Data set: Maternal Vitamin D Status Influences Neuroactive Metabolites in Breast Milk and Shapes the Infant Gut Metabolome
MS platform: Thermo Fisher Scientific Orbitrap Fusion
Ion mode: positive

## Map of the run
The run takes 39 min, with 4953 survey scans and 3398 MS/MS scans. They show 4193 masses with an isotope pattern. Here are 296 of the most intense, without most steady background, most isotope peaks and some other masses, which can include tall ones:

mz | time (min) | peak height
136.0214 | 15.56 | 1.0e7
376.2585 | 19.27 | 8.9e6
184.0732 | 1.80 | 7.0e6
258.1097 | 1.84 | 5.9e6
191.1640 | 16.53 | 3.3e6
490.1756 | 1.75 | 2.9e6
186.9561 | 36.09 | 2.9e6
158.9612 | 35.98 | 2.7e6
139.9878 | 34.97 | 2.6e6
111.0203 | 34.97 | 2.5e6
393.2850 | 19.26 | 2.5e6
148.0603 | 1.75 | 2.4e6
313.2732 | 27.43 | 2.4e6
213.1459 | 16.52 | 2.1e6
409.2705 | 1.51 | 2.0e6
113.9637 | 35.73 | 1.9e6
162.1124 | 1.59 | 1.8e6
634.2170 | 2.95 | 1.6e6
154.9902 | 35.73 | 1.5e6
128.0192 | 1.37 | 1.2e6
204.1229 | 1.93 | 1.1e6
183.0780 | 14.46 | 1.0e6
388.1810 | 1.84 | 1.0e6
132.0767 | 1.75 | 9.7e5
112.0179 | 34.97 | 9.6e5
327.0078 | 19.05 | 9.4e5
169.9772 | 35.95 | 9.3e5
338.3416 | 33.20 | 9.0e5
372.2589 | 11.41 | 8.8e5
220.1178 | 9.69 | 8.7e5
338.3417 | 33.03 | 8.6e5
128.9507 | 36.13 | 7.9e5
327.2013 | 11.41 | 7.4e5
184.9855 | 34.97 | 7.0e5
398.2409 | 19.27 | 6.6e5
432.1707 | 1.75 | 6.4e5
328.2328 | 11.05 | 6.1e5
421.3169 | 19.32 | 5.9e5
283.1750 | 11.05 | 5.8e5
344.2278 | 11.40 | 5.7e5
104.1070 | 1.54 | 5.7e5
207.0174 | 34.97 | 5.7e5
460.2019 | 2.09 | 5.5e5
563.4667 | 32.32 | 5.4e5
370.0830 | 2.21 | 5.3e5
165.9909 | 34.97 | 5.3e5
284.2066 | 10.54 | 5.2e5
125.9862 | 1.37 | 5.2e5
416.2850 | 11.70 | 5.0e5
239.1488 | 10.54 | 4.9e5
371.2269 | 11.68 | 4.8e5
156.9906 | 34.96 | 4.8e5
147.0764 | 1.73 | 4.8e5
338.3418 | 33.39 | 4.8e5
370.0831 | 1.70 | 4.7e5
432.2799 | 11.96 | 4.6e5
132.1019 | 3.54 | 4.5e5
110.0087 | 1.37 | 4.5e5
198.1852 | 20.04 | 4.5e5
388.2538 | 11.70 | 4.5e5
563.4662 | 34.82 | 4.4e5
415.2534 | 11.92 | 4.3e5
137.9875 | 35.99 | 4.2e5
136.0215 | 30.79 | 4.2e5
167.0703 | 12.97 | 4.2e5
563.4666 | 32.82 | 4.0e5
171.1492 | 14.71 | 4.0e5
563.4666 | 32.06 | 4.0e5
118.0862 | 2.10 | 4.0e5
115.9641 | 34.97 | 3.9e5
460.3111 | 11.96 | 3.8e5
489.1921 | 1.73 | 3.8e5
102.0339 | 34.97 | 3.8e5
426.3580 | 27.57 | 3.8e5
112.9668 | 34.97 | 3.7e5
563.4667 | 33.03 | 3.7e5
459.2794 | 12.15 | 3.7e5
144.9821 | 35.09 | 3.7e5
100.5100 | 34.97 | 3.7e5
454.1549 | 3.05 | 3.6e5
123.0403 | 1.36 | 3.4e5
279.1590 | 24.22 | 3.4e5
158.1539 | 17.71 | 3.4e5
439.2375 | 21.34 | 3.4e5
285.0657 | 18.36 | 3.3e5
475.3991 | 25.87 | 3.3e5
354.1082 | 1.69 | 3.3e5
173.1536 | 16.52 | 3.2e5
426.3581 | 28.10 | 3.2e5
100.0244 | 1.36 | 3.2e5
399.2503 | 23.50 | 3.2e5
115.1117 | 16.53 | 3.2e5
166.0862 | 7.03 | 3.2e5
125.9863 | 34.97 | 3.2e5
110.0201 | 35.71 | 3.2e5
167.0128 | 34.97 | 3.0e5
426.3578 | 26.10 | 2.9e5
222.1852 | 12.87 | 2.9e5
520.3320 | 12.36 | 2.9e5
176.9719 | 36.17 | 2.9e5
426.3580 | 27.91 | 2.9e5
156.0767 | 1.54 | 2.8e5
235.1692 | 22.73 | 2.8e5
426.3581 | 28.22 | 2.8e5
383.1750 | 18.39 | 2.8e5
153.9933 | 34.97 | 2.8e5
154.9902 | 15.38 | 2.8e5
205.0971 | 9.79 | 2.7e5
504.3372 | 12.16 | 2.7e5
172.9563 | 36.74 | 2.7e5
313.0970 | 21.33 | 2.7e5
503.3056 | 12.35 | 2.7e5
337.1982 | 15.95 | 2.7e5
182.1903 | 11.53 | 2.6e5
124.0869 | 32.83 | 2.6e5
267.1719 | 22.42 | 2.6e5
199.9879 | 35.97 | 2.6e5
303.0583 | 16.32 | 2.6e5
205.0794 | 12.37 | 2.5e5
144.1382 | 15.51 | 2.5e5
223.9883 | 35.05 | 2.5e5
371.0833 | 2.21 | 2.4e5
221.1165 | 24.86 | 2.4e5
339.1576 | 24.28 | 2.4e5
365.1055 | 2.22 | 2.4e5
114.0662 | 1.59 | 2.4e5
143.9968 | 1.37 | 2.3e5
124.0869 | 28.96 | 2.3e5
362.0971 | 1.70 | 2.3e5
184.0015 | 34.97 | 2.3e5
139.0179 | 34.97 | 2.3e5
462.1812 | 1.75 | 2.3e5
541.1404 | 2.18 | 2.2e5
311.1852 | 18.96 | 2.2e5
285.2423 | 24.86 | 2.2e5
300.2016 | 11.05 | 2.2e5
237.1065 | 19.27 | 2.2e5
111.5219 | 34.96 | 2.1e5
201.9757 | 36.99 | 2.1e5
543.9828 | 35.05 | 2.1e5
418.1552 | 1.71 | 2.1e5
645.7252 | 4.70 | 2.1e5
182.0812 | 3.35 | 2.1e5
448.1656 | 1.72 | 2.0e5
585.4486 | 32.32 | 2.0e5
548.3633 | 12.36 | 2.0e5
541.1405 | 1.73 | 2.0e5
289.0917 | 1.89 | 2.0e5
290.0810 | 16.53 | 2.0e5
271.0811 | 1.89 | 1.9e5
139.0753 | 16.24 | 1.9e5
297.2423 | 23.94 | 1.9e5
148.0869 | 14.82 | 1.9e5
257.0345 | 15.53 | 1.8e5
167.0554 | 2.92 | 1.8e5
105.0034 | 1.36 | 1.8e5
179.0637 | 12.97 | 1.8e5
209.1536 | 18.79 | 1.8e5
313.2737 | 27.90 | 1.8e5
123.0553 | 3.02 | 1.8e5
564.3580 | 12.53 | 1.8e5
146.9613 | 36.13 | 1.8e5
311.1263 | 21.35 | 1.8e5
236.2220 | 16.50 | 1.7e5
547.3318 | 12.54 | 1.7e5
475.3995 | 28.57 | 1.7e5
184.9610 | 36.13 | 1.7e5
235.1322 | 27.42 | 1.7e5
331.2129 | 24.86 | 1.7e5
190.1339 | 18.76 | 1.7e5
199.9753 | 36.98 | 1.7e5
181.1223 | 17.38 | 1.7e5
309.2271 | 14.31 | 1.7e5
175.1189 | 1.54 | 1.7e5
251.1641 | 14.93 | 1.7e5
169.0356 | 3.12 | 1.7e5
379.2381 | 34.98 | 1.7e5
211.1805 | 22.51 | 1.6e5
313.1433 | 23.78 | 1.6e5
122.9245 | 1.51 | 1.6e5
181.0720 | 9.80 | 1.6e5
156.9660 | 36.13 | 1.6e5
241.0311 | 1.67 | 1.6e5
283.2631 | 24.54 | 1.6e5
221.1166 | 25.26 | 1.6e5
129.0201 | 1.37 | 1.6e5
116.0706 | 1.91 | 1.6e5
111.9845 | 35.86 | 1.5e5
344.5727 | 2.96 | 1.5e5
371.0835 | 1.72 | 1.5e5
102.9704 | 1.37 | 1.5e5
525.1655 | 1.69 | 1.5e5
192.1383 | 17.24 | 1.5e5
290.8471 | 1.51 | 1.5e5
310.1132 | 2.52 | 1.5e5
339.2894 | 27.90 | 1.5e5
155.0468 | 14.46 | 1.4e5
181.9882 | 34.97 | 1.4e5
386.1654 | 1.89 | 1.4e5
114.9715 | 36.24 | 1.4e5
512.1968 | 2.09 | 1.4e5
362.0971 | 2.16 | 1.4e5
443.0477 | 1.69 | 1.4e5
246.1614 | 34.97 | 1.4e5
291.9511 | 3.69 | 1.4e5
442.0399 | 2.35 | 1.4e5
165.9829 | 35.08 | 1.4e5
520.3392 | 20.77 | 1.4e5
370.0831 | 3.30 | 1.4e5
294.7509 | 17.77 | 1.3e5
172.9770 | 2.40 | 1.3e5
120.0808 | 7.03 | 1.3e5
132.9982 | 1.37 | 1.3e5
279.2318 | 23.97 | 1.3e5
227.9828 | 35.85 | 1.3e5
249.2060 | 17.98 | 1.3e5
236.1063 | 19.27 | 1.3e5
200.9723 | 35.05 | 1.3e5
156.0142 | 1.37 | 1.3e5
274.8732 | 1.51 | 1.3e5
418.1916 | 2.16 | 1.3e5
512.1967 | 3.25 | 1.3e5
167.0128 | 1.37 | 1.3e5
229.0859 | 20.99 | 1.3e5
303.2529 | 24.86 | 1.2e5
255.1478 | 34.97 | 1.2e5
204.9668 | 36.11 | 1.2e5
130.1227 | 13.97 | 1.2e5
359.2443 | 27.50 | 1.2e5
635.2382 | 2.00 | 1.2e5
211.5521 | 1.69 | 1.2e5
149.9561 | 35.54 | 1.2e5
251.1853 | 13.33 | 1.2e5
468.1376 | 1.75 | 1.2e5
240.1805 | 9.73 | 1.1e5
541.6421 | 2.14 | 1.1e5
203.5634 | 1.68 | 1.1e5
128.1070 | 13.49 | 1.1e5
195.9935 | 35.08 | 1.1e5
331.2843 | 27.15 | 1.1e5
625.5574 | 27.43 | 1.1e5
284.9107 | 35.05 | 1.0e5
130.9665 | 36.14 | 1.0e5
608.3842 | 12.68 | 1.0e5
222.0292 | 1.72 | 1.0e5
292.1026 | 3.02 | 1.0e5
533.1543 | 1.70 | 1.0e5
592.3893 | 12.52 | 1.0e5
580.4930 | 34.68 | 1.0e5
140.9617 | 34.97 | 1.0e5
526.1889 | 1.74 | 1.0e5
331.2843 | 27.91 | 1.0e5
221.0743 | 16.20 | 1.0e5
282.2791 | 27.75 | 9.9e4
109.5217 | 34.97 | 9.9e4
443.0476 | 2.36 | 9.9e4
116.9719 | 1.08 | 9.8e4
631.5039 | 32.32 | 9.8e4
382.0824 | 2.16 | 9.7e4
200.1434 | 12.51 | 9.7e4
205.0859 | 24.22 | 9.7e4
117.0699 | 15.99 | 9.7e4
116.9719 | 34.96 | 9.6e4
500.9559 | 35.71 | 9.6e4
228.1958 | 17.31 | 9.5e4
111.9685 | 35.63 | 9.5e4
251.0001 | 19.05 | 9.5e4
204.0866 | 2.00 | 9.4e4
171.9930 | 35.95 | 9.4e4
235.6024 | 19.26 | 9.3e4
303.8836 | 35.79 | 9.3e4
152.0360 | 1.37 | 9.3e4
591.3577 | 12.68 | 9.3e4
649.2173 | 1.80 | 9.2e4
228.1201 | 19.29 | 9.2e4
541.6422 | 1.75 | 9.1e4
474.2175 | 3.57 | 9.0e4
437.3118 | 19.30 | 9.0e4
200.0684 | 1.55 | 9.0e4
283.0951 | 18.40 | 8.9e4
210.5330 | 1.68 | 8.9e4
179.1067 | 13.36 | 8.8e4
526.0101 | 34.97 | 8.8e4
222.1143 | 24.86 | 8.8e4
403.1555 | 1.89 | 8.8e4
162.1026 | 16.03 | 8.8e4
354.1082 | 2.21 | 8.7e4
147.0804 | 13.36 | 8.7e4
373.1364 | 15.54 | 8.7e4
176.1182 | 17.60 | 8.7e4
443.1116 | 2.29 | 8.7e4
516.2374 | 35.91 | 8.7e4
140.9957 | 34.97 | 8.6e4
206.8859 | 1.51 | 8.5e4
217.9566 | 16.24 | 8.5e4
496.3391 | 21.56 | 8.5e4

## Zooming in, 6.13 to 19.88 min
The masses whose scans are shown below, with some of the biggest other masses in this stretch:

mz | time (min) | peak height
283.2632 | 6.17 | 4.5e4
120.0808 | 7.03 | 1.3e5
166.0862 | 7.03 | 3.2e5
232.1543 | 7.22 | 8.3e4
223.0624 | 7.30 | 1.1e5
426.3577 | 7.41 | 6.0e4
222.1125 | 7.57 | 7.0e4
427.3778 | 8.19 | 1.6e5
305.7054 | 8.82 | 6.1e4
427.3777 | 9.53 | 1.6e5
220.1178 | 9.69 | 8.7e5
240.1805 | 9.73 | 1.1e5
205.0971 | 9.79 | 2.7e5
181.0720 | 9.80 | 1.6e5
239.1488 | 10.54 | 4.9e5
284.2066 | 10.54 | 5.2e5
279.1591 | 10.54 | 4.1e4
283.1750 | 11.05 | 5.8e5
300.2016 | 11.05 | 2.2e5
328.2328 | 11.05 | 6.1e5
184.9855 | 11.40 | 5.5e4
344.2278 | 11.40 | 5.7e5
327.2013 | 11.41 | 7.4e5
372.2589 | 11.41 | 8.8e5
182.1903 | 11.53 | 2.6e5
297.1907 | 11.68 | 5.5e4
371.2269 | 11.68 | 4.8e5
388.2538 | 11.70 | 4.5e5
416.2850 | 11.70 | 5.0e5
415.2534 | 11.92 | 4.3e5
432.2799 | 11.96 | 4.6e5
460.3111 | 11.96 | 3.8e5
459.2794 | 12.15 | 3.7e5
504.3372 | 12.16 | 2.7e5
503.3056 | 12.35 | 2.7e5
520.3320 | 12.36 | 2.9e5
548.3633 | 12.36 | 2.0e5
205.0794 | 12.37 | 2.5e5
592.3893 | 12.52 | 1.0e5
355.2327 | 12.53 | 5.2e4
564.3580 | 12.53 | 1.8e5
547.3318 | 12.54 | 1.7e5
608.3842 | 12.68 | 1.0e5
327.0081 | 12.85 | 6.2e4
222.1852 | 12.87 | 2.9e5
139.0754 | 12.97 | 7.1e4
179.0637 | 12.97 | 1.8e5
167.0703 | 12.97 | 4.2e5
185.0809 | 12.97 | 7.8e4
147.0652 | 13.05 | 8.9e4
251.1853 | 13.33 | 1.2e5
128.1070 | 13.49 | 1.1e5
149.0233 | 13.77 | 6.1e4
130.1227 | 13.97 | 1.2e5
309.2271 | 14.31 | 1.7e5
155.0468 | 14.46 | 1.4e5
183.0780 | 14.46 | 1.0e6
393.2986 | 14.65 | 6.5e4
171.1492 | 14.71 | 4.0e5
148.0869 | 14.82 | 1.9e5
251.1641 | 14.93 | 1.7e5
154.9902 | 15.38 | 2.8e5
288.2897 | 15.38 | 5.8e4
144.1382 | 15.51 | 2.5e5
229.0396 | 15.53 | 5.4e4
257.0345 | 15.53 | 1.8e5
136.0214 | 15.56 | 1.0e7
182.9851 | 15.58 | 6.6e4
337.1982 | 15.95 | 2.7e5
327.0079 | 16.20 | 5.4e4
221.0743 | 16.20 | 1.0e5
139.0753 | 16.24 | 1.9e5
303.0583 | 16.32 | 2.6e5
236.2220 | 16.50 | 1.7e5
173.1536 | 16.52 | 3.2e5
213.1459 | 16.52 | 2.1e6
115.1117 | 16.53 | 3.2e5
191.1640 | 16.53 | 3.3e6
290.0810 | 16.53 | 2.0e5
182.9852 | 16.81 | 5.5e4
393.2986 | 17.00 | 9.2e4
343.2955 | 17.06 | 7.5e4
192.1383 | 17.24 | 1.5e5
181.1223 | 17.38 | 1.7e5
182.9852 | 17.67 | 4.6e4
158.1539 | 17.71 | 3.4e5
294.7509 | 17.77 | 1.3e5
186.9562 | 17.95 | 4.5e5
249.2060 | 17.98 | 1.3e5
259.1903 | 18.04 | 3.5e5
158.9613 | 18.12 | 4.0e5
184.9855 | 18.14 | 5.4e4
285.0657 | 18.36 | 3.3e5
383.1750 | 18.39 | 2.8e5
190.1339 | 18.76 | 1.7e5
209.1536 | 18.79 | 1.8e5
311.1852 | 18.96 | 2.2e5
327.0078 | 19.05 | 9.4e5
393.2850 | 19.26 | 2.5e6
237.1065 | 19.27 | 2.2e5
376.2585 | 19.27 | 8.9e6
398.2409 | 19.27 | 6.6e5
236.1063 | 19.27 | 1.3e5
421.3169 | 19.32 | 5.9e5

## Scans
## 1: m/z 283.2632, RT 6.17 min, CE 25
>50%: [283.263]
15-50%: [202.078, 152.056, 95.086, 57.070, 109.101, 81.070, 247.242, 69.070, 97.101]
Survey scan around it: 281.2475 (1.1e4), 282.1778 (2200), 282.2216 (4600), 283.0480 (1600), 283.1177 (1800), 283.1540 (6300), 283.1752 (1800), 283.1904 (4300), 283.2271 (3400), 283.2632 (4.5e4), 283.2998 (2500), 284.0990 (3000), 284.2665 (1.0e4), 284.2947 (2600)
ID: Best ion formula, uncertain: C18H35O2+.
Assigned peaks: 57.070 C4H9+ | 69.070 C5H9+ | 81.070 C6H9+ | 95.086 C7H11+ (C11H24O2 lost) | 97.101 C7H13+ (C11H22O2 lost) | 109.101 C8H13+ (C10H22O2 lost) | 247.242 C18H31+ (2 H2O lost) | 283.263 precursor

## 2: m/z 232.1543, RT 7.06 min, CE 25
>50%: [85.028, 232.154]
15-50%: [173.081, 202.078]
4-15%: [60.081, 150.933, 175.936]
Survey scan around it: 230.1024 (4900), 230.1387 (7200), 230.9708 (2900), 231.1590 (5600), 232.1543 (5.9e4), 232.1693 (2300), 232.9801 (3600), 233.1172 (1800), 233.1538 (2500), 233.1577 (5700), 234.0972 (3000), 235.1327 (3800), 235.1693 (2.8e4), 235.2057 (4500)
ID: CAR 4:0, C11H21NO4, [M+H]+; acylcarnitine by its class-specific fragments.
Assigned peaks: 60.081 C3H10N+ (C8H12O4 lost) | 85.028 C4H5O2+ (C7H17NO2 lost) | 173.081 C8H13O4+ (C3H9N lost) | 232.154 precursor

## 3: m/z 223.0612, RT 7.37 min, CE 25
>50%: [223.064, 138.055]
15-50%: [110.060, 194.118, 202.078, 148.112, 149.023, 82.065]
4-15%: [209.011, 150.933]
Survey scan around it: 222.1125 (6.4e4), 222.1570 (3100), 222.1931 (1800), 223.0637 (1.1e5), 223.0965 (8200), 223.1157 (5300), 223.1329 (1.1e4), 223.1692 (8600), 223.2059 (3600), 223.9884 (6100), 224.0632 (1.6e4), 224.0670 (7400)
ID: Unknown.

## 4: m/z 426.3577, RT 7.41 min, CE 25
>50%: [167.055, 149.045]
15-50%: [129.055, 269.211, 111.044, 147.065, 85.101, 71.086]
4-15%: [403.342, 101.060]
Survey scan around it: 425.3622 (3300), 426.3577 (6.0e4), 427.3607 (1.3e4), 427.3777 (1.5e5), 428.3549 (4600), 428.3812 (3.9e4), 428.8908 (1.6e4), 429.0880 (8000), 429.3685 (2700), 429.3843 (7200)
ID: Reads as siloxane background ion.

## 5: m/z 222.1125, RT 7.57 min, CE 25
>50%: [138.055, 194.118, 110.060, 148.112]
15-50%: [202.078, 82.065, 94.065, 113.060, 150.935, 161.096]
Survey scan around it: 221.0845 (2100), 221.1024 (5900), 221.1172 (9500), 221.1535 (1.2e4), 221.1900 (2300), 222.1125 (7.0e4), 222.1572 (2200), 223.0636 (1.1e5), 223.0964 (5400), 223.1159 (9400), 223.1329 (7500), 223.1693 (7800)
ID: C12H16NO3+; most likely C12H15NO3 as [M+H]+. No structure assigned.
Assigned peaks: 82.065 C5H8N+ (C7H8O3 lost) | 94.065 C6H8N+ (C6H8O3 lost) | 110.060 C6H8NO+ (C6H8O2 lost) | 113.060 C6H9O2+ (C6H7NO lost) | 138.055 C7H8NO2+ (C5H8O lost) | 148.112 C10H14N+ (C2H2O3 lost) | 161.096 C11H13O+ (CH3NO2 lost) | 194.118 C11H16NO2+ (CO lost)
Structure candidates for C12H15NO3 [M+H]+, most likely first: CCC(C)C1C(=O)OCc2ccc(C=O)n21, p=0.23 | Cc1ccc(C=O)n1C1C(=O)OC(C)C1C (in silico), p=0.03 | other, p=0.74

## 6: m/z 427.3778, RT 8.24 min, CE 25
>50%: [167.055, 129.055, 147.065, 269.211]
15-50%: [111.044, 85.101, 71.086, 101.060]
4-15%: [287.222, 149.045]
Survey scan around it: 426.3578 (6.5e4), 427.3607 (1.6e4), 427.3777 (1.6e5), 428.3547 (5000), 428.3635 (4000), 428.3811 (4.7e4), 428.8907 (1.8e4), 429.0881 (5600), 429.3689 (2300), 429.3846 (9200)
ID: C26H51O4+; most likely C26H50O4 as [M+H]+. No structure assigned.
Assigned peaks: 71.086 C5H11+ | 85.101 C6H13+ | 101.060 C5H9O2+ | 111.044 C6H7O2+ | 129.055 C6H9O3+ | 147.065 C6H11O4+ | 269.211 C16H29O3+ (C10H22O lost) | 287.222 C16H31O4+ (C10H20 lost)
Structure candidates for C26H50O4 [M+H]+, most likely first: bis(8-methylnonyl) hexanedioate, CC(C)CCCCCCCOC(=O)CCCCC(=O)OCCCCCCCC(C)C, p=0.21 | didecyl hexanedioate, CCCCCCCCCCOC(=O)CCCCC(=O)OCCCCCCCCCC, p=0.05 | CC(C)CCCC(C)CCOC(=O)CCCCC(=O)OCCC(C)CCCC(C)C (in silico), p=0.04 | bis(5-methyl-2-propan-2-ylhexyl) hexanedioate, CC(C)CCC(COC(=O)CCCCC(=O)OCC(CCC(C)C)C(C)C)C(C)C, p=0.04 | bis(2-ethyloctyl) hexanedioate, CCCCCCC(CC)COC(=O)CCCCC(=O)OCC(CC)CCCCCC, p=0.04 | other, p=0.62

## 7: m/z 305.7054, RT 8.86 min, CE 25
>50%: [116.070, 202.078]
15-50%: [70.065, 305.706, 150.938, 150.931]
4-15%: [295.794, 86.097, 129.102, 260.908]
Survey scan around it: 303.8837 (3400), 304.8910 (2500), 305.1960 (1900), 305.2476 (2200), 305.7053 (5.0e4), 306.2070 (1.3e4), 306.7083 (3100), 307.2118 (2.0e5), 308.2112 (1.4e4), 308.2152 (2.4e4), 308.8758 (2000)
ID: Fragments with one fitting formula: 86.097 C5H12N+, 70.065 C4H8N+. Possible markers: 70.065 (proline immonium).

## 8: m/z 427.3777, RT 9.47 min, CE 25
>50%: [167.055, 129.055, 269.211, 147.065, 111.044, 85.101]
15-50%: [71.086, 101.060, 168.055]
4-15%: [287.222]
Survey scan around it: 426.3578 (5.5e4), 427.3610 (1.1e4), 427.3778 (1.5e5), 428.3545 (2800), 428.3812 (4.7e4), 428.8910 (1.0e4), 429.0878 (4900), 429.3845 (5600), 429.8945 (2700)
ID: C26H51O4+; most likely C26H50O4 as [M+H]+. No structure assigned.
Assigned peaks: 71.086 C5H11+ | 85.101 C6H13+ | 101.060 C5H9O2+ | 111.044 C6H7O2+ | 129.055 C6H9O3+ | 147.065 C6H11O4+ | 269.211 C16H29O3+ (C10H22O lost) | 287.222 C16H31O4+ (C10H20 lost)
Structure candidates for C26H50O4 [M+H]+, most likely first: bis(8-methylnonyl) hexanedioate, CC(C)CCCCCCCOC(=O)CCCCC(=O)OCCCCCCCC(C)C, p=0.21 | didecyl hexanedioate, CCCCCCCCCCOC(=O)CCCCC(=O)OCCCCCCCCCC, p=0.05 | CC(C)CCCC(C)CCOC(=O)CCCCC(=O)OCCC(C)CCCC(C)C (in silico), p=0.04 | bis(5-methyl-2-propan-2-ylhexyl) hexanedioate, CC(C)CCC(COC(=O)CCCCC(=O)OCC(CCC(C)C)C(C)C)C(C)C, p=0.04 | bis(2-ethyloctyl) hexanedioate, CCCCCCC(CC)COC(=O)CCCCC(=O)OCC(CC)CCCCCC, p=0.04 | other, p=0.62

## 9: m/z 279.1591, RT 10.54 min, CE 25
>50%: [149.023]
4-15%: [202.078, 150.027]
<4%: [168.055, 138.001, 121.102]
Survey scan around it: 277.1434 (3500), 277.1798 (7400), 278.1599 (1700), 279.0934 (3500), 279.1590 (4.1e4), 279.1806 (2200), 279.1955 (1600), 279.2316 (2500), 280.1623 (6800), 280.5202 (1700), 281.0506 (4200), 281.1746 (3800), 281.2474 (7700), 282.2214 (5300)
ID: C16H23O4+; most likely C16H22O4 as [M+H]+. No structure assigned.
Assigned peaks: 149.023 C8H5O3+ (C8H18O lost)

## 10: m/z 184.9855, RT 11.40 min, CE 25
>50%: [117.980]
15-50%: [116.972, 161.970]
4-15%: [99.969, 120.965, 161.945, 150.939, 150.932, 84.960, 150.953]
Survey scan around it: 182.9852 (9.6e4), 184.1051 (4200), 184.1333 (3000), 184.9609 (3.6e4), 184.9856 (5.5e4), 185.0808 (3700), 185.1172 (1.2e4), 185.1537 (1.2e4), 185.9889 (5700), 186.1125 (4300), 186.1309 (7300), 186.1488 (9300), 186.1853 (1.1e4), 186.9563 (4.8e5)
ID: Reads as inorganic or metal-containing ion. The spectrum may be mixed.

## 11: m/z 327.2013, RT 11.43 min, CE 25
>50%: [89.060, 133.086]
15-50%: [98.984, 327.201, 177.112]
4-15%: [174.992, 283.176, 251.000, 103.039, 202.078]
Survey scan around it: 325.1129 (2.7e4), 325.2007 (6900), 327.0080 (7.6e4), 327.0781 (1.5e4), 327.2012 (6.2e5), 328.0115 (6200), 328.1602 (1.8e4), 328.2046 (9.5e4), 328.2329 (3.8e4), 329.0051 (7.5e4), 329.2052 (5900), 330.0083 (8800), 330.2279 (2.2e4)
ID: Ion formula C14H31O8+; adduct and structure open.
Assigned peaks: 89.060 C4H9O2+ | 103.039 C4H7O3+ | 133.086 C6H13O3+ (C8H18O5 lost) | 177.112 C8H17O4+ (C6H14O4 lost) | 283.176 C12H27O7+ (C2H4O lost) | 327.201 precursor

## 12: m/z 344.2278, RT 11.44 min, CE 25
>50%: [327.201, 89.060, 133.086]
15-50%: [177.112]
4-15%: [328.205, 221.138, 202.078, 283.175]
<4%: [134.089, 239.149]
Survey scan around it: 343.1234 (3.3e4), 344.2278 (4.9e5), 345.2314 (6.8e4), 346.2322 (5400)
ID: heptaethylene glycol, OCCOCCOCCOCCOCCOCCOCCO; C14H30O8, [M+NH4]+. No standard was run.
Assigned peaks: 89.060 C4H9O2+ (piece *CCOCCO) | 133.086 C6H13O3+ (piece *CCOCCOCCO) | 177.112 C8H17O4+ (piece *CCOCCOCCOCCO) | 283.175 C12H27O7+ (piece *OCCOCCOCCOCCOCCOCCO) | 327.201 C14H31O8+ (NH3 lost)
Structure candidates for C14H30O8 [M+NH4]+, most likely first: heptaethylene glycol, OCCOCCOCCOCCOCCOCCOCCO, p=0.95 | other, p=0.05

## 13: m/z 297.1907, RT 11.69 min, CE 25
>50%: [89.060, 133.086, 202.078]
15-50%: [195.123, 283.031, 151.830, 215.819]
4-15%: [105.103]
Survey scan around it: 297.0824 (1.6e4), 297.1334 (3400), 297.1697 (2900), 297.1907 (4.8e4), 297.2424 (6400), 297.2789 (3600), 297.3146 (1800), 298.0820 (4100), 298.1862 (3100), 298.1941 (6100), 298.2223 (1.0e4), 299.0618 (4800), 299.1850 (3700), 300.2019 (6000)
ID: Ion formula C13H29O7+; adduct and structure open.
Assigned peaks: 89.060 C4H9O2+ | 133.086 C6H13O3+ (C7H16O4 lost) | 195.123 C8H19O5+ (C5H10O2 lost)
Structure candidates for C13H28O7 [M+H]+, most likely first: hexaethylene glycol monomethyl ether, COCCOCCOCCOCCOCCOCCO, p=0.16 | other, p=0.84

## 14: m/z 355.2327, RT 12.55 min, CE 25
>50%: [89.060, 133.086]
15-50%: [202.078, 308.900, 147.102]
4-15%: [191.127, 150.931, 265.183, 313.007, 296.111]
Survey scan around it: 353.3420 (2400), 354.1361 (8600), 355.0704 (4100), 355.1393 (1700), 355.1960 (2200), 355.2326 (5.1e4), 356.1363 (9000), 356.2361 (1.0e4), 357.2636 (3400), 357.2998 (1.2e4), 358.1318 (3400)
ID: Fragments with one fitting formula: 147.102 C7H15O3+, 133.086 C6H13O3+, 89.060 C4H9O2+. Possible markers: 133.086 (polyethylene glycol unit), 89.060 (polyethylene glycol unit).

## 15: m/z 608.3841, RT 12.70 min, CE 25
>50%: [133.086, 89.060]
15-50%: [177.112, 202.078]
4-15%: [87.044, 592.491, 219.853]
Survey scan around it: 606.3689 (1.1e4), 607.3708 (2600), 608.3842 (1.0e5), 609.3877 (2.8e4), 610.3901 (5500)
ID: HO-PEG13-OH, OCCOCCOCCOCCOCCOCCOCCOCCOCCOCCOCCOCCOCCO; C26H54O14, [M+NH4]+. No standard was run.
Assigned peaks: 87.044 C4H7O2+ | 89.060 C4H9O2+ (piece *CCOCCO) | 133.086 C6H13O3+ (piece *CCOCCOCCO) | 177.112 C8H17O4+ (piece *CCOCCOCCOCCO)
Structure candidates for C26H54O14 [M+NH4]+, most likely first: HO-PEG13-OH, OCCOCCOCCOCCOCCOCCOCCOCCOCCOCCOCCOCCOCCO, p=0.95 | other, p=0.05

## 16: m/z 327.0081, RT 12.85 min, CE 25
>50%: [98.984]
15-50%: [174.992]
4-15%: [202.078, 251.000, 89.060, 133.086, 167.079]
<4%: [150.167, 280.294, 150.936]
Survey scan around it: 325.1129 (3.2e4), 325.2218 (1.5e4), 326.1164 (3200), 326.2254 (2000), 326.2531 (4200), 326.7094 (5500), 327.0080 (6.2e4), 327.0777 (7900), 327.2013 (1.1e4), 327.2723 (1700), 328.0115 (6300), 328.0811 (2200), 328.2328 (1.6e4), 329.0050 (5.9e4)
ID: Ion formula C9H19Cl3O4P+; adduct and structure open.
Structure candidates for C9H18Cl3O4P [M+H]+, most likely first: Tris(1-chloro-2-propyl)phosphate, CC(CCl)OP(=O)(OC(C)CCl)OC(C)CCl, p=0.28 | bis(1-chloropropan-2-yl) 2-chloropropyl phosphate, CC(Cl)COP(=O)(OC(C)CCl)OC(C)CCl, p=0.05 | Tris(2-chloropropyl) phosphate, CC(Cl)COP(=O)(OCC(C)Cl)OCC(C)Cl, p=0.04 | other, p=0.63

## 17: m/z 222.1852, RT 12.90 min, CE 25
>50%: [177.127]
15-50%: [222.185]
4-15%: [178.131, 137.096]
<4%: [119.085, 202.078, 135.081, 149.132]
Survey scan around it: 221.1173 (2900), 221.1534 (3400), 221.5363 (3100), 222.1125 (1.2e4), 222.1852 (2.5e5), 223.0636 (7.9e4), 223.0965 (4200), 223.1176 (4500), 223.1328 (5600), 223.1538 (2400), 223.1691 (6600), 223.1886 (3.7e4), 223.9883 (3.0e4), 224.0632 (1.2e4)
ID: Ion formula C14H24NO+; adduct and structure open.
Assigned peaks: 137.096 C9H13O+ (C5H11N lost) | 177.127 C12H17O+ (C2H7N lost) | 222.185 precursor

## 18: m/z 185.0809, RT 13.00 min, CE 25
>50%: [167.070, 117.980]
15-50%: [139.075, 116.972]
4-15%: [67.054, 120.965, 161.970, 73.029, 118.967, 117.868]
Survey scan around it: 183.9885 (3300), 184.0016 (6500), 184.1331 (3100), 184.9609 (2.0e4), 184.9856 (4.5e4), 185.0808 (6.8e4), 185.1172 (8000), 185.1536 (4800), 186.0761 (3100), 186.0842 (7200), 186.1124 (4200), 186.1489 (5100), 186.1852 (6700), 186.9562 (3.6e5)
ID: Best ion formula, uncertain: C9H13O4+. The spectrum may be mixed.
Assigned peaks: 67.054 C5H7+ (C4H6O4 lost) | 73.029 C3H5O2+ (C6H8O2 lost) | 139.075 C8H11O2+ (CH2O2 lost) | 167.070 C9H11O3+ (H2O lost)
Structure candidates for C9H12O4 [M+H]+, most likely first: bicyclo[2.2.1]heptane-2,3-dicarboxylic acid, O=C(O)C1C2CCC(C2)C1C(=O)O, p=0.42 | other, p=0.58

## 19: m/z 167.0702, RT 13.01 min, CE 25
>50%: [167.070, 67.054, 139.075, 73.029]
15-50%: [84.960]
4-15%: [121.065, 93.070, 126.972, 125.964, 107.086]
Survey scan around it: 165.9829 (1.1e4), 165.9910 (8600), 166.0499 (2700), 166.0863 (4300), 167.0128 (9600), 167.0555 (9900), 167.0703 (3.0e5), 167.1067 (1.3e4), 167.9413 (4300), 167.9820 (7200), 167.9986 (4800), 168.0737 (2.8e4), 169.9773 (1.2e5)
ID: Ion formula C9H11O3+; adduct and structure open.
Assigned peaks: 67.054 C5H7+ (C4H4O3 lost) | 73.029 C3H5O2+ (C6H6O lost) | 93.070 C7H9+ (C2H2O3 lost) | 121.065 C8H9O+ (CH2O2 lost) | 139.075 C8H11O2+ (CO lost) | 167.070 precursor

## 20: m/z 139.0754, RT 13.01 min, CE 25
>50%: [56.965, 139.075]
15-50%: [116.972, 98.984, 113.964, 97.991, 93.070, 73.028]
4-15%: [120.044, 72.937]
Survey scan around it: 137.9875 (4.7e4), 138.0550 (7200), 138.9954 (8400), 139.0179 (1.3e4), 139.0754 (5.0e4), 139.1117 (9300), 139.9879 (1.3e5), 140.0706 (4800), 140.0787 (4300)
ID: Comes out with scan 19, which has this ion among its fragments, so it may be a piece broken off in the ion source. Without that clue: Ion formula C8H11O2+; adduct and structure open. May be an in-source fragment. Much of the strong signal is not assigned to this ion.

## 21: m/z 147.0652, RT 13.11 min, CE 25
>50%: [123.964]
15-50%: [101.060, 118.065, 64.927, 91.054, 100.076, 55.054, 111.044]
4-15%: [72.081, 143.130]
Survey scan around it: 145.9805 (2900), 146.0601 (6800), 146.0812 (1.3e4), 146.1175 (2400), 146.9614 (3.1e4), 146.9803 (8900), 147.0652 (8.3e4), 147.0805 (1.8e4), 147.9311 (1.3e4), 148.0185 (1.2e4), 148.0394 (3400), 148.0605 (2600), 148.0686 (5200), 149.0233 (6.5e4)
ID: Ion formula C6H11O4+; adduct and structure open. Much of the strong signal is not assigned to this ion.

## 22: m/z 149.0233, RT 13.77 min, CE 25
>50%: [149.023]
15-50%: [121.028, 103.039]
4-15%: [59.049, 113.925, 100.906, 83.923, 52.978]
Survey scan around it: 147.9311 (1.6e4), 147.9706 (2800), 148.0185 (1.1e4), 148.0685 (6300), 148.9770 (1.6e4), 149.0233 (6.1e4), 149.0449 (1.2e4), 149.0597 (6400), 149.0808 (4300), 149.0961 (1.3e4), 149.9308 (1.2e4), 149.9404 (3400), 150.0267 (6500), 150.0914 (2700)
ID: Best ion formula, uncertain: C8H5O3+.

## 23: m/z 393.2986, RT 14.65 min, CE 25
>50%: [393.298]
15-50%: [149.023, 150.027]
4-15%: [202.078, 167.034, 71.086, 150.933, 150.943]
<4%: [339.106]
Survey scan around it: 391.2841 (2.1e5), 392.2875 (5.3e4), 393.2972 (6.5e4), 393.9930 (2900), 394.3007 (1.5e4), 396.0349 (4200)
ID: Ion formula C22H42NaO4+; adduct and structure open. This ion alone may not settle the call.

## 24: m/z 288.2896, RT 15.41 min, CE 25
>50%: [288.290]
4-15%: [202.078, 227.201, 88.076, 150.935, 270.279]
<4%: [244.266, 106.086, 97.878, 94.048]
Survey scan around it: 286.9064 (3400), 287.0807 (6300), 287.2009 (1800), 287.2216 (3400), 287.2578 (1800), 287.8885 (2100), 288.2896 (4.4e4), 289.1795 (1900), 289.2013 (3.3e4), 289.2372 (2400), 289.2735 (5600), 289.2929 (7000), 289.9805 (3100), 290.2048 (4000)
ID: Ion formula C17H38NO2+; adduct and structure open.

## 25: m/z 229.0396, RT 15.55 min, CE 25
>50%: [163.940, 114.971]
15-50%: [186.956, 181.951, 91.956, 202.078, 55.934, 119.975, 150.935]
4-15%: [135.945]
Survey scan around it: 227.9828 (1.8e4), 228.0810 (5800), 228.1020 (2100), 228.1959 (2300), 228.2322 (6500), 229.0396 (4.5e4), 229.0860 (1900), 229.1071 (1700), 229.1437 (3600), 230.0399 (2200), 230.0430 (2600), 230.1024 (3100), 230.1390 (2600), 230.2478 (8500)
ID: Reads as inorganic or metal-containing ion.

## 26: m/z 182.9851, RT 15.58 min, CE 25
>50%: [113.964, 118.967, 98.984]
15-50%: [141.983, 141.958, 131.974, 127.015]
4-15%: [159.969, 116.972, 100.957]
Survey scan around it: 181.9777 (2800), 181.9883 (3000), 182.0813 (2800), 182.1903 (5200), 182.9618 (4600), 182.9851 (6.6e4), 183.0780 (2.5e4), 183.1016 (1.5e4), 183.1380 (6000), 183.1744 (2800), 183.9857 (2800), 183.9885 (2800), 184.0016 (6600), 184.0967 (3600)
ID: Reads as inorganic or metal-containing ion.

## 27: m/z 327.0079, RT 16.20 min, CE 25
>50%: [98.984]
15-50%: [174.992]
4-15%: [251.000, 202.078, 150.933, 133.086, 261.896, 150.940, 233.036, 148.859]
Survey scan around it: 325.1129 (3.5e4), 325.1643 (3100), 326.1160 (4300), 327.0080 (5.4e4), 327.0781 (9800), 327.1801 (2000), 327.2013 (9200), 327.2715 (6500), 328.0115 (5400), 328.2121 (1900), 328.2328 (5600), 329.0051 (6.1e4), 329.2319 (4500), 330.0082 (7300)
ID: Best ion formula, uncertain: C9H19Cl3O4P+.
Structure candidates for C9H18Cl3O4P [M+H]+, most likely first: Tris(2-chloropropyl) phosphate, CC(Cl)COP(=O)(OCC(C)Cl)OCC(C)Cl, p=0.19 | Tris(1-chloro-2-propyl)phosphate, CC(CCl)OP(=O)(OC(C)CCl)OC(C)CCl, p=0.17 | bis(1-chloropropan-2-yl) 2-chloropropyl phosphate, CC(Cl)COP(=O)(OC(C)CCl)OC(C)CCl, p=0.06 | 1-chloropropan-2-yl bis(2-chloropropyl) phosphate, CC(Cl)COP(=O)(OCC(C)Cl)OC(C)CCl, p=0.04 | Tris(3-chloropropyl) phosphate, O=P(OCCCCl)(OCCCCl)OCCCCl, p=0.04 | other, p=0.50

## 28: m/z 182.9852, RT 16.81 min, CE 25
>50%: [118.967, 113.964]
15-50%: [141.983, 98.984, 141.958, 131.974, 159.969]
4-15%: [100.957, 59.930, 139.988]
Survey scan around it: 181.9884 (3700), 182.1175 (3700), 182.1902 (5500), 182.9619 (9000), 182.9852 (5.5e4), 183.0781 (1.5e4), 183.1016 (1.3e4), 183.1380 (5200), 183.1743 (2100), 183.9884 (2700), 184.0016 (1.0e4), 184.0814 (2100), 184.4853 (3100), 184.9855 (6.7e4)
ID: Reads as inorganic or metal-containing ion.

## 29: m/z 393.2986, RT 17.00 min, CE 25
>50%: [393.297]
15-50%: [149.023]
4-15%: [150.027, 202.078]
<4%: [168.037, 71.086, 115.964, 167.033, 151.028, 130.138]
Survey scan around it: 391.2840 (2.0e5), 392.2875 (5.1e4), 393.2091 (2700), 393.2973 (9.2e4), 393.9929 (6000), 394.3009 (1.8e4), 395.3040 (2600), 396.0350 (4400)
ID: Best ion formula, uncertain: C22H42NaO4+. This ion alone may not settle the call.

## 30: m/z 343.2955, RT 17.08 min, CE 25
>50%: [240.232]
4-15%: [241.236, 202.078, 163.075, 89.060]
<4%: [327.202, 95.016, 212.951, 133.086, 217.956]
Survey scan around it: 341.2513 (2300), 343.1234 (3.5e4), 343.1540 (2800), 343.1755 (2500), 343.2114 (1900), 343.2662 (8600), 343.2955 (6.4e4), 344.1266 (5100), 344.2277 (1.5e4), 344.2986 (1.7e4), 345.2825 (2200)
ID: Ion formula C19H39N2O3+; adduct and structure open. Likely class: Carboxylic acids and derivatives. This scan alone may not settle the call.
Assigned peaks: 163.075 C10H11O2+ | 240.232 C15H30NO+ (C4H9NO2 lost)

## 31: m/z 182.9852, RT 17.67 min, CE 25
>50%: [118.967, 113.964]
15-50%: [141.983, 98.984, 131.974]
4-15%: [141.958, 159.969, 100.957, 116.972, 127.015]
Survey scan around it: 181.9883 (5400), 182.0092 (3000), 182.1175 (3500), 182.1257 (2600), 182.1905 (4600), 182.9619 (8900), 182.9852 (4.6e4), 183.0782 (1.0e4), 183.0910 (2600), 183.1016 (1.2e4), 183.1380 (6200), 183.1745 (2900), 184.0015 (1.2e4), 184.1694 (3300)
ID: Reads as inorganic or metal-containing ion. The spectrum may be mixed.

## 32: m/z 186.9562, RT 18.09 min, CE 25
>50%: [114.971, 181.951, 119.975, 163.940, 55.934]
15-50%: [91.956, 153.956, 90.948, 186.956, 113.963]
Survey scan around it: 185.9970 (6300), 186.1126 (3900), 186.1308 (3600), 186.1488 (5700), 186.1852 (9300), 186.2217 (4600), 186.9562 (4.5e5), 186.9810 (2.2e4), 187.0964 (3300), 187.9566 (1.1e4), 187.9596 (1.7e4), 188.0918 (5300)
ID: Reads as inorganic or metal-containing ion.

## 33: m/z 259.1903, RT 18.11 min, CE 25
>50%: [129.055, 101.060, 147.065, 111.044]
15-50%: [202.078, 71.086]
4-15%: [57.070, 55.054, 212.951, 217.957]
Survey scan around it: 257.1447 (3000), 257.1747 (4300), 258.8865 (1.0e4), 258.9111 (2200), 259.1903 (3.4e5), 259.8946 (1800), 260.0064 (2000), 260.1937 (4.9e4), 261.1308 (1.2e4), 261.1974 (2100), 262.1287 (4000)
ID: Likely Mono(2-ethylhexyl) adipate, CCCCC(CC)COC(=O)CCCCC(=O)O or a close isomer (C14H26O4, [M+H]+). Likely class: Fatty Acyls.
Assigned peaks: 55.054 C4H7+ | 57.070 C4H9+ | 71.086 C5H11+ (C9H16O4 lost) | 101.060 C5H9O2+ (C9H18O2 lost) | 111.044 C6H7O2+ | 129.055 C6H9O3+ (C8H18O lost) | 147.065 C6H11O4+ (C8H16 lost)
Structure candidates for C14H26O4 [M+H]+, most likely first: Mono(2-ethylhexyl) adipate, CCCCC(CC)COC(=O)CCCCC(=O)O, p=0.20 | Diisobutyl adipate, CC(C)COC(=O)CCCCC(=O)OCC(C)C, p=0.04 | other, p=0.76

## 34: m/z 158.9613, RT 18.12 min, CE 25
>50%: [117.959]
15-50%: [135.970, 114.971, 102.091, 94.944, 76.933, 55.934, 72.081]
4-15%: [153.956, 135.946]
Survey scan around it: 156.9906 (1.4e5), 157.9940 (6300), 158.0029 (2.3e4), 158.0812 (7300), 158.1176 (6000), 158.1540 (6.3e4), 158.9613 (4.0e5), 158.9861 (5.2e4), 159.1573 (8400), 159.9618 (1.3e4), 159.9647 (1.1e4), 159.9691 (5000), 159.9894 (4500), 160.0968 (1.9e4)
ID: Reads as salt cluster ion.

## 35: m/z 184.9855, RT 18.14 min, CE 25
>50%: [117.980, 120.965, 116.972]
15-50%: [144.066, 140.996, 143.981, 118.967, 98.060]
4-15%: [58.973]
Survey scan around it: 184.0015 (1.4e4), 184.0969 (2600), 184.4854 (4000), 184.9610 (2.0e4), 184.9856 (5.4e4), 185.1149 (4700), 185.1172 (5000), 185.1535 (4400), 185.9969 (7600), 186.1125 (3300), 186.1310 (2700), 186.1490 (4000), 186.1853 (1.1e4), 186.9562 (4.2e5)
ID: Reads as inorganic or metal-containing ion.

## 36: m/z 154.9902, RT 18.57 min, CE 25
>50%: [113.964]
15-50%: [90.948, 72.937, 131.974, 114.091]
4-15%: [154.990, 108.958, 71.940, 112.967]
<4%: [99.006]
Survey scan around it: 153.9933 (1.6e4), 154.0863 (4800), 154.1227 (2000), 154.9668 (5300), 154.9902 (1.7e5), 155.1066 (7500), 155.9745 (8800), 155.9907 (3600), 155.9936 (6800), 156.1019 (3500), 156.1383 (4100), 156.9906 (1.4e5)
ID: Reads as inorganic or metal-containing ion.

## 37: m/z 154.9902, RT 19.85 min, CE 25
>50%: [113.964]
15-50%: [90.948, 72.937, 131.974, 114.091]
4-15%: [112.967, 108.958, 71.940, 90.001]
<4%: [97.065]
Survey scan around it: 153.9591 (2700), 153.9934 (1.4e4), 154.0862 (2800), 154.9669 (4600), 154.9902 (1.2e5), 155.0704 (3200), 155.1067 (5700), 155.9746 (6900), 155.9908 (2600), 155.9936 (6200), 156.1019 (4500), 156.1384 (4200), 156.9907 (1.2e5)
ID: Reads as inorganic or metal-containing ion.

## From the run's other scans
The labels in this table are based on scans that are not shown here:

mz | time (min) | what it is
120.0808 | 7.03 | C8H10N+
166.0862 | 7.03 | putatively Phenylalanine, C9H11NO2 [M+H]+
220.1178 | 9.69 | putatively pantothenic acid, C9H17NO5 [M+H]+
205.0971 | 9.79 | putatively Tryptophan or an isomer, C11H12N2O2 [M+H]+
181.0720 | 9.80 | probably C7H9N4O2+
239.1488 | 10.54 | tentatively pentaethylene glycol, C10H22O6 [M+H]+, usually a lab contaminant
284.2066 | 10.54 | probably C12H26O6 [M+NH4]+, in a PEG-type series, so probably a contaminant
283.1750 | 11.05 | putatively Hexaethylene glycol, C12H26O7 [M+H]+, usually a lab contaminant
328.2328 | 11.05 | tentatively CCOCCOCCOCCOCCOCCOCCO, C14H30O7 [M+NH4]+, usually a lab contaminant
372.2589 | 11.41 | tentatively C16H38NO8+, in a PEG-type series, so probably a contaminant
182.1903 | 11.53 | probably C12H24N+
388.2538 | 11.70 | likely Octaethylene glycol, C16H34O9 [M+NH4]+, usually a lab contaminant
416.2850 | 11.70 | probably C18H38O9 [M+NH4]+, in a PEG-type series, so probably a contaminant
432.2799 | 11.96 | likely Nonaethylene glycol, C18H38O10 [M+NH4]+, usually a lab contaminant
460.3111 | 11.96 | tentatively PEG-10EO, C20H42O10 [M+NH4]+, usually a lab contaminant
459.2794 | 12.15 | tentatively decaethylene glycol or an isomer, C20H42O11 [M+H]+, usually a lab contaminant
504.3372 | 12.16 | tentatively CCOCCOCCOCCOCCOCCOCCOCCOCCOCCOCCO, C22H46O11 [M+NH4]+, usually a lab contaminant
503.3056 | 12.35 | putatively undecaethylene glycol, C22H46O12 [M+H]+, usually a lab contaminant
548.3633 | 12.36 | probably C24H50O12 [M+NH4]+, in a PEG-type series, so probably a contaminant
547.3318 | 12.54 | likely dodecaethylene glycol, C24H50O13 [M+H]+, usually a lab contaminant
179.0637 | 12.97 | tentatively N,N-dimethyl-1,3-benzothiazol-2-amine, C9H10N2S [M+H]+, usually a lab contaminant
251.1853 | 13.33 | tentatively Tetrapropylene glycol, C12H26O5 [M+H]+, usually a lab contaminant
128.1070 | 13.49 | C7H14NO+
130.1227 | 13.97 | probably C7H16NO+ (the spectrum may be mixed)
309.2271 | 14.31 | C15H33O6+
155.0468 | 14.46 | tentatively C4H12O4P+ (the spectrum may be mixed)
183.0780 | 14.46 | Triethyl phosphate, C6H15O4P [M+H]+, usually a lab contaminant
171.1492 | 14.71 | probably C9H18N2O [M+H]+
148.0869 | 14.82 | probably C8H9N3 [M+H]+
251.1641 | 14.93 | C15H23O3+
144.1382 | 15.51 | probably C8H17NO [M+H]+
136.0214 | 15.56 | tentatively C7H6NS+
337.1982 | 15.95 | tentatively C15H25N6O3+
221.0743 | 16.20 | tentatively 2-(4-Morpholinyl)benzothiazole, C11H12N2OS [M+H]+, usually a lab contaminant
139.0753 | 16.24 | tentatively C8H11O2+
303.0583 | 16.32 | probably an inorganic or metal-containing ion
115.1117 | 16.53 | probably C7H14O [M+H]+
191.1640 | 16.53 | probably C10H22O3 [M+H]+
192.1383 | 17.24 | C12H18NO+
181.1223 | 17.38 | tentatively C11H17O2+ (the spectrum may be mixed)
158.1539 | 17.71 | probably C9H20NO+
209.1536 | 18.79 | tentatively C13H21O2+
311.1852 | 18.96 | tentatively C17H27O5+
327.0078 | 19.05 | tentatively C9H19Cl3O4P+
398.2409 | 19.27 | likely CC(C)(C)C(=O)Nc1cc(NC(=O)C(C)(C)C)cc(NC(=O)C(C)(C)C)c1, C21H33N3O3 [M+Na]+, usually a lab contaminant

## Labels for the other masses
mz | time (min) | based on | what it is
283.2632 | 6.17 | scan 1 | tentatively C18H35O2+
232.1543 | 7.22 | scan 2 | CAR 4:0, C11H21NO4 [M+H]+
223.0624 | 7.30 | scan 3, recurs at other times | unknown (perhaps background, or a peak's tail)
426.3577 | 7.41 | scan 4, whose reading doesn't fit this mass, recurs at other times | unknown (perhaps background, or a peak's tail)
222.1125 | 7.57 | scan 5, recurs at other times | probably C12H15NO3 [M+H]+ (perhaps background, or a peak's tail)
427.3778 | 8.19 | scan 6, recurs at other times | probably C26H50O4 [M+H]+ (perhaps background, or a peak's tail)
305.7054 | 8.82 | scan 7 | unknown
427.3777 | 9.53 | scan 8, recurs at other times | probably C26H50O4 [M+H]+ (perhaps background, or a peak's tail)
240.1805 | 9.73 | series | probably a PEG-type polymer or detergent, in a series with steps of C2H4O
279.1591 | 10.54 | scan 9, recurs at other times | probably C16H22O4 [M+H]+ (perhaps background, or a peak's tail)
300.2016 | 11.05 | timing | probably [M+NH4]+ of the molecule that gives 283.1750 (putatively Hexaethylene glycol), usually a lab contaminant
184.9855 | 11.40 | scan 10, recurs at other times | probably an inorganic or metal-containing ion (perhaps background, or a peak's tail)
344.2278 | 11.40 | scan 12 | heptaethylene glycol, C14H30O8 [M+NH4]+, usually a lab contaminant
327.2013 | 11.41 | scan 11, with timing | probably [M+H]+ of the molecule that gives 344.2278 (heptaethylene glycol), usually a lab contaminant
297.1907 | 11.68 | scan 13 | C13H29O7+, in a PEG-type series, so probably a contaminant
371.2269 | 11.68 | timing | probably [M+H]+ of the molecule that gives 388.2538 (likely Octaethylene glycol), usually a lab contaminant
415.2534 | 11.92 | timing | probably [M+H]+ of the molecule that gives 432.2799 (likely Nonaethylene glycol), usually a lab contaminant
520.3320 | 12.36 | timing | probably [M+NH4]+ of the molecule that gives 503.3056 (putatively undecaethylene glycol), usually a lab contaminant
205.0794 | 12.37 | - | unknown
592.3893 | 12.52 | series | probably a PEG-type polymer or detergent, in a series with steps of C2H4O
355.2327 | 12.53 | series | probably a PEG-type polymer or detergent, in a series with steps of C2H4O
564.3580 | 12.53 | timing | probably [M+NH4]+ of the molecule that gives 547.3318 (likely dodecaethylene glycol), usually a lab contaminant
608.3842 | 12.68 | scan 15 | HO-PEG13-OH, C26H54O14 [M+NH4]+, usually a lab contaminant
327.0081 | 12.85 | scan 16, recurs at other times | C9H19Cl3O4P+ (perhaps background, or a peak's tail)
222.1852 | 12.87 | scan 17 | C14H24NO+
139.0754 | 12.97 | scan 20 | probably C8H11O2+ (the spectrum may be mixed)
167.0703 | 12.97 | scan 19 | C9H11O3+
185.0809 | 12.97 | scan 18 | tentatively C9H13O4+ (the spectrum may be mixed)
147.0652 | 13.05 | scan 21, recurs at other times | probably C6H11O4+ (the spectrum may be mixed) (perhaps background, or a peak's tail)
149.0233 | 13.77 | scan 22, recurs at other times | tentatively C8H5O3+ (perhaps background, or a peak's tail)
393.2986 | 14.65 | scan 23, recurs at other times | probably C22H42NaO4+ (perhaps background, or a peak's tail)
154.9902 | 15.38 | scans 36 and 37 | probably an inorganic or metal-containing ion
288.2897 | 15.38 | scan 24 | probably C17H38NO2+
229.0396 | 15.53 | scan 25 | probably an inorganic or metal-containing ion
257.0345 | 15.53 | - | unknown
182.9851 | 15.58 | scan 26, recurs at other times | probably an inorganic or metal-containing ion (perhaps background, or a peak's tail)
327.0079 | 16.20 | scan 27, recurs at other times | tentatively C9H19Cl3O4P+ (perhaps background, or a peak's tail)
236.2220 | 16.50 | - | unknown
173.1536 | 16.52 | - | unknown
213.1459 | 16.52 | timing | probably [M+Na]+ of the molecule that gives 191.1640 (C10H22O3)
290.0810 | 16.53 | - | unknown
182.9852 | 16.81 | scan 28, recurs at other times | probably an inorganic or metal-containing ion (perhaps background, or a peak's tail)
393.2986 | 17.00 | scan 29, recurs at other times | tentatively C22H42NaO4+ (perhaps background, or a peak's tail)
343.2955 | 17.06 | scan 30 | probably C19H39N2O3+
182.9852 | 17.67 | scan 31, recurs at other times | probably an inorganic or metal-containing ion (perhaps background, or a peak's tail)
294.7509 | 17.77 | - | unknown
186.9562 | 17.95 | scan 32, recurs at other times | probably an inorganic or metal-containing ion (perhaps background, or a peak's tail)
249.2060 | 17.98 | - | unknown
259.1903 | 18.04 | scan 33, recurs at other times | likely Mono(2-ethylhexyl) adipate or an isomer, C14H26O4 [M+H]+, usually a lab contaminant (perhaps background, or a peak's tail)
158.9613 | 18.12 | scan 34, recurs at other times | probably a salt cluster ion (perhaps background, or a peak's tail)
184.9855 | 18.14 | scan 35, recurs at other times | probably an inorganic or metal-containing ion (perhaps background, or a peak's tail)
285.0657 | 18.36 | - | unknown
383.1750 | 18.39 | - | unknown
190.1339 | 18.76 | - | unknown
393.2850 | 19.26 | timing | probably [M+NH4]+ of the molecule that gives 398.2409 (C21H33N3O3), usually a lab contaminant
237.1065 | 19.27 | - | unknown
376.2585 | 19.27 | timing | probably [M+H]+ of the molecule that gives 398.2409 (C21H33N3O3), usually a lab contaminant
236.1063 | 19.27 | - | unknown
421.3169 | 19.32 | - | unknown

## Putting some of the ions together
- At 11.05 min, 2 masses probably come from one molecule, putatively Hexaethylene glycol (C12H26O7), usually a lab contaminant: 283.1750 [M+H]+ and 300.2016 [M+NH4]+.
- At 11.40 min, 2 masses probably come from one molecule, heptaethylene glycol (C14H30O8), usually a lab contaminant: 344.2278 [M+NH4]+ and 327.2013 [M+H]+.
- At 11.70 min, 2 masses probably come from one molecule, likely Octaethylene glycol (C16H34O9), usually a lab contaminant: 388.2538 [M+NH4]+ and 371.2269 [M+H]+.
- At 11.96 min, 2 masses probably come from one molecule, likely Nonaethylene glycol (C18H38O10), usually a lab contaminant: 432.2799 [M+NH4]+ and 415.2534 [M+H]+.
- At 12.35 min, 2 masses probably come from one molecule, putatively undecaethylene glycol (C22H46O12), usually a lab contaminant: 503.3056 [M+H]+ and 520.3320 [M+NH4]+.
- At 12.54 min, 2 masses probably come from one molecule, likely dodecaethylene glycol (C24H50O13), usually a lab contaminant: 547.3318 [M+H]+ and 564.3580 [M+NH4]+.
- At 16.53 min, 2 masses probably come from one molecule, C10H22O3: 191.1640 [M+H]+ and 213.1459 [M+Na]+.
- At 19.27 min, 3 masses probably come from one molecule, likely CC(C)(C)C(=O)Nc1cc(NC(=O)C(C)(C)C)cc(NC(=O)C(C)(C)C)c1 (C21H33N3O3), usually a lab contaminant: 398.2409 [M+Na]+, 376.2585 [M+H]+ and 393.2850 [M+NH4]+.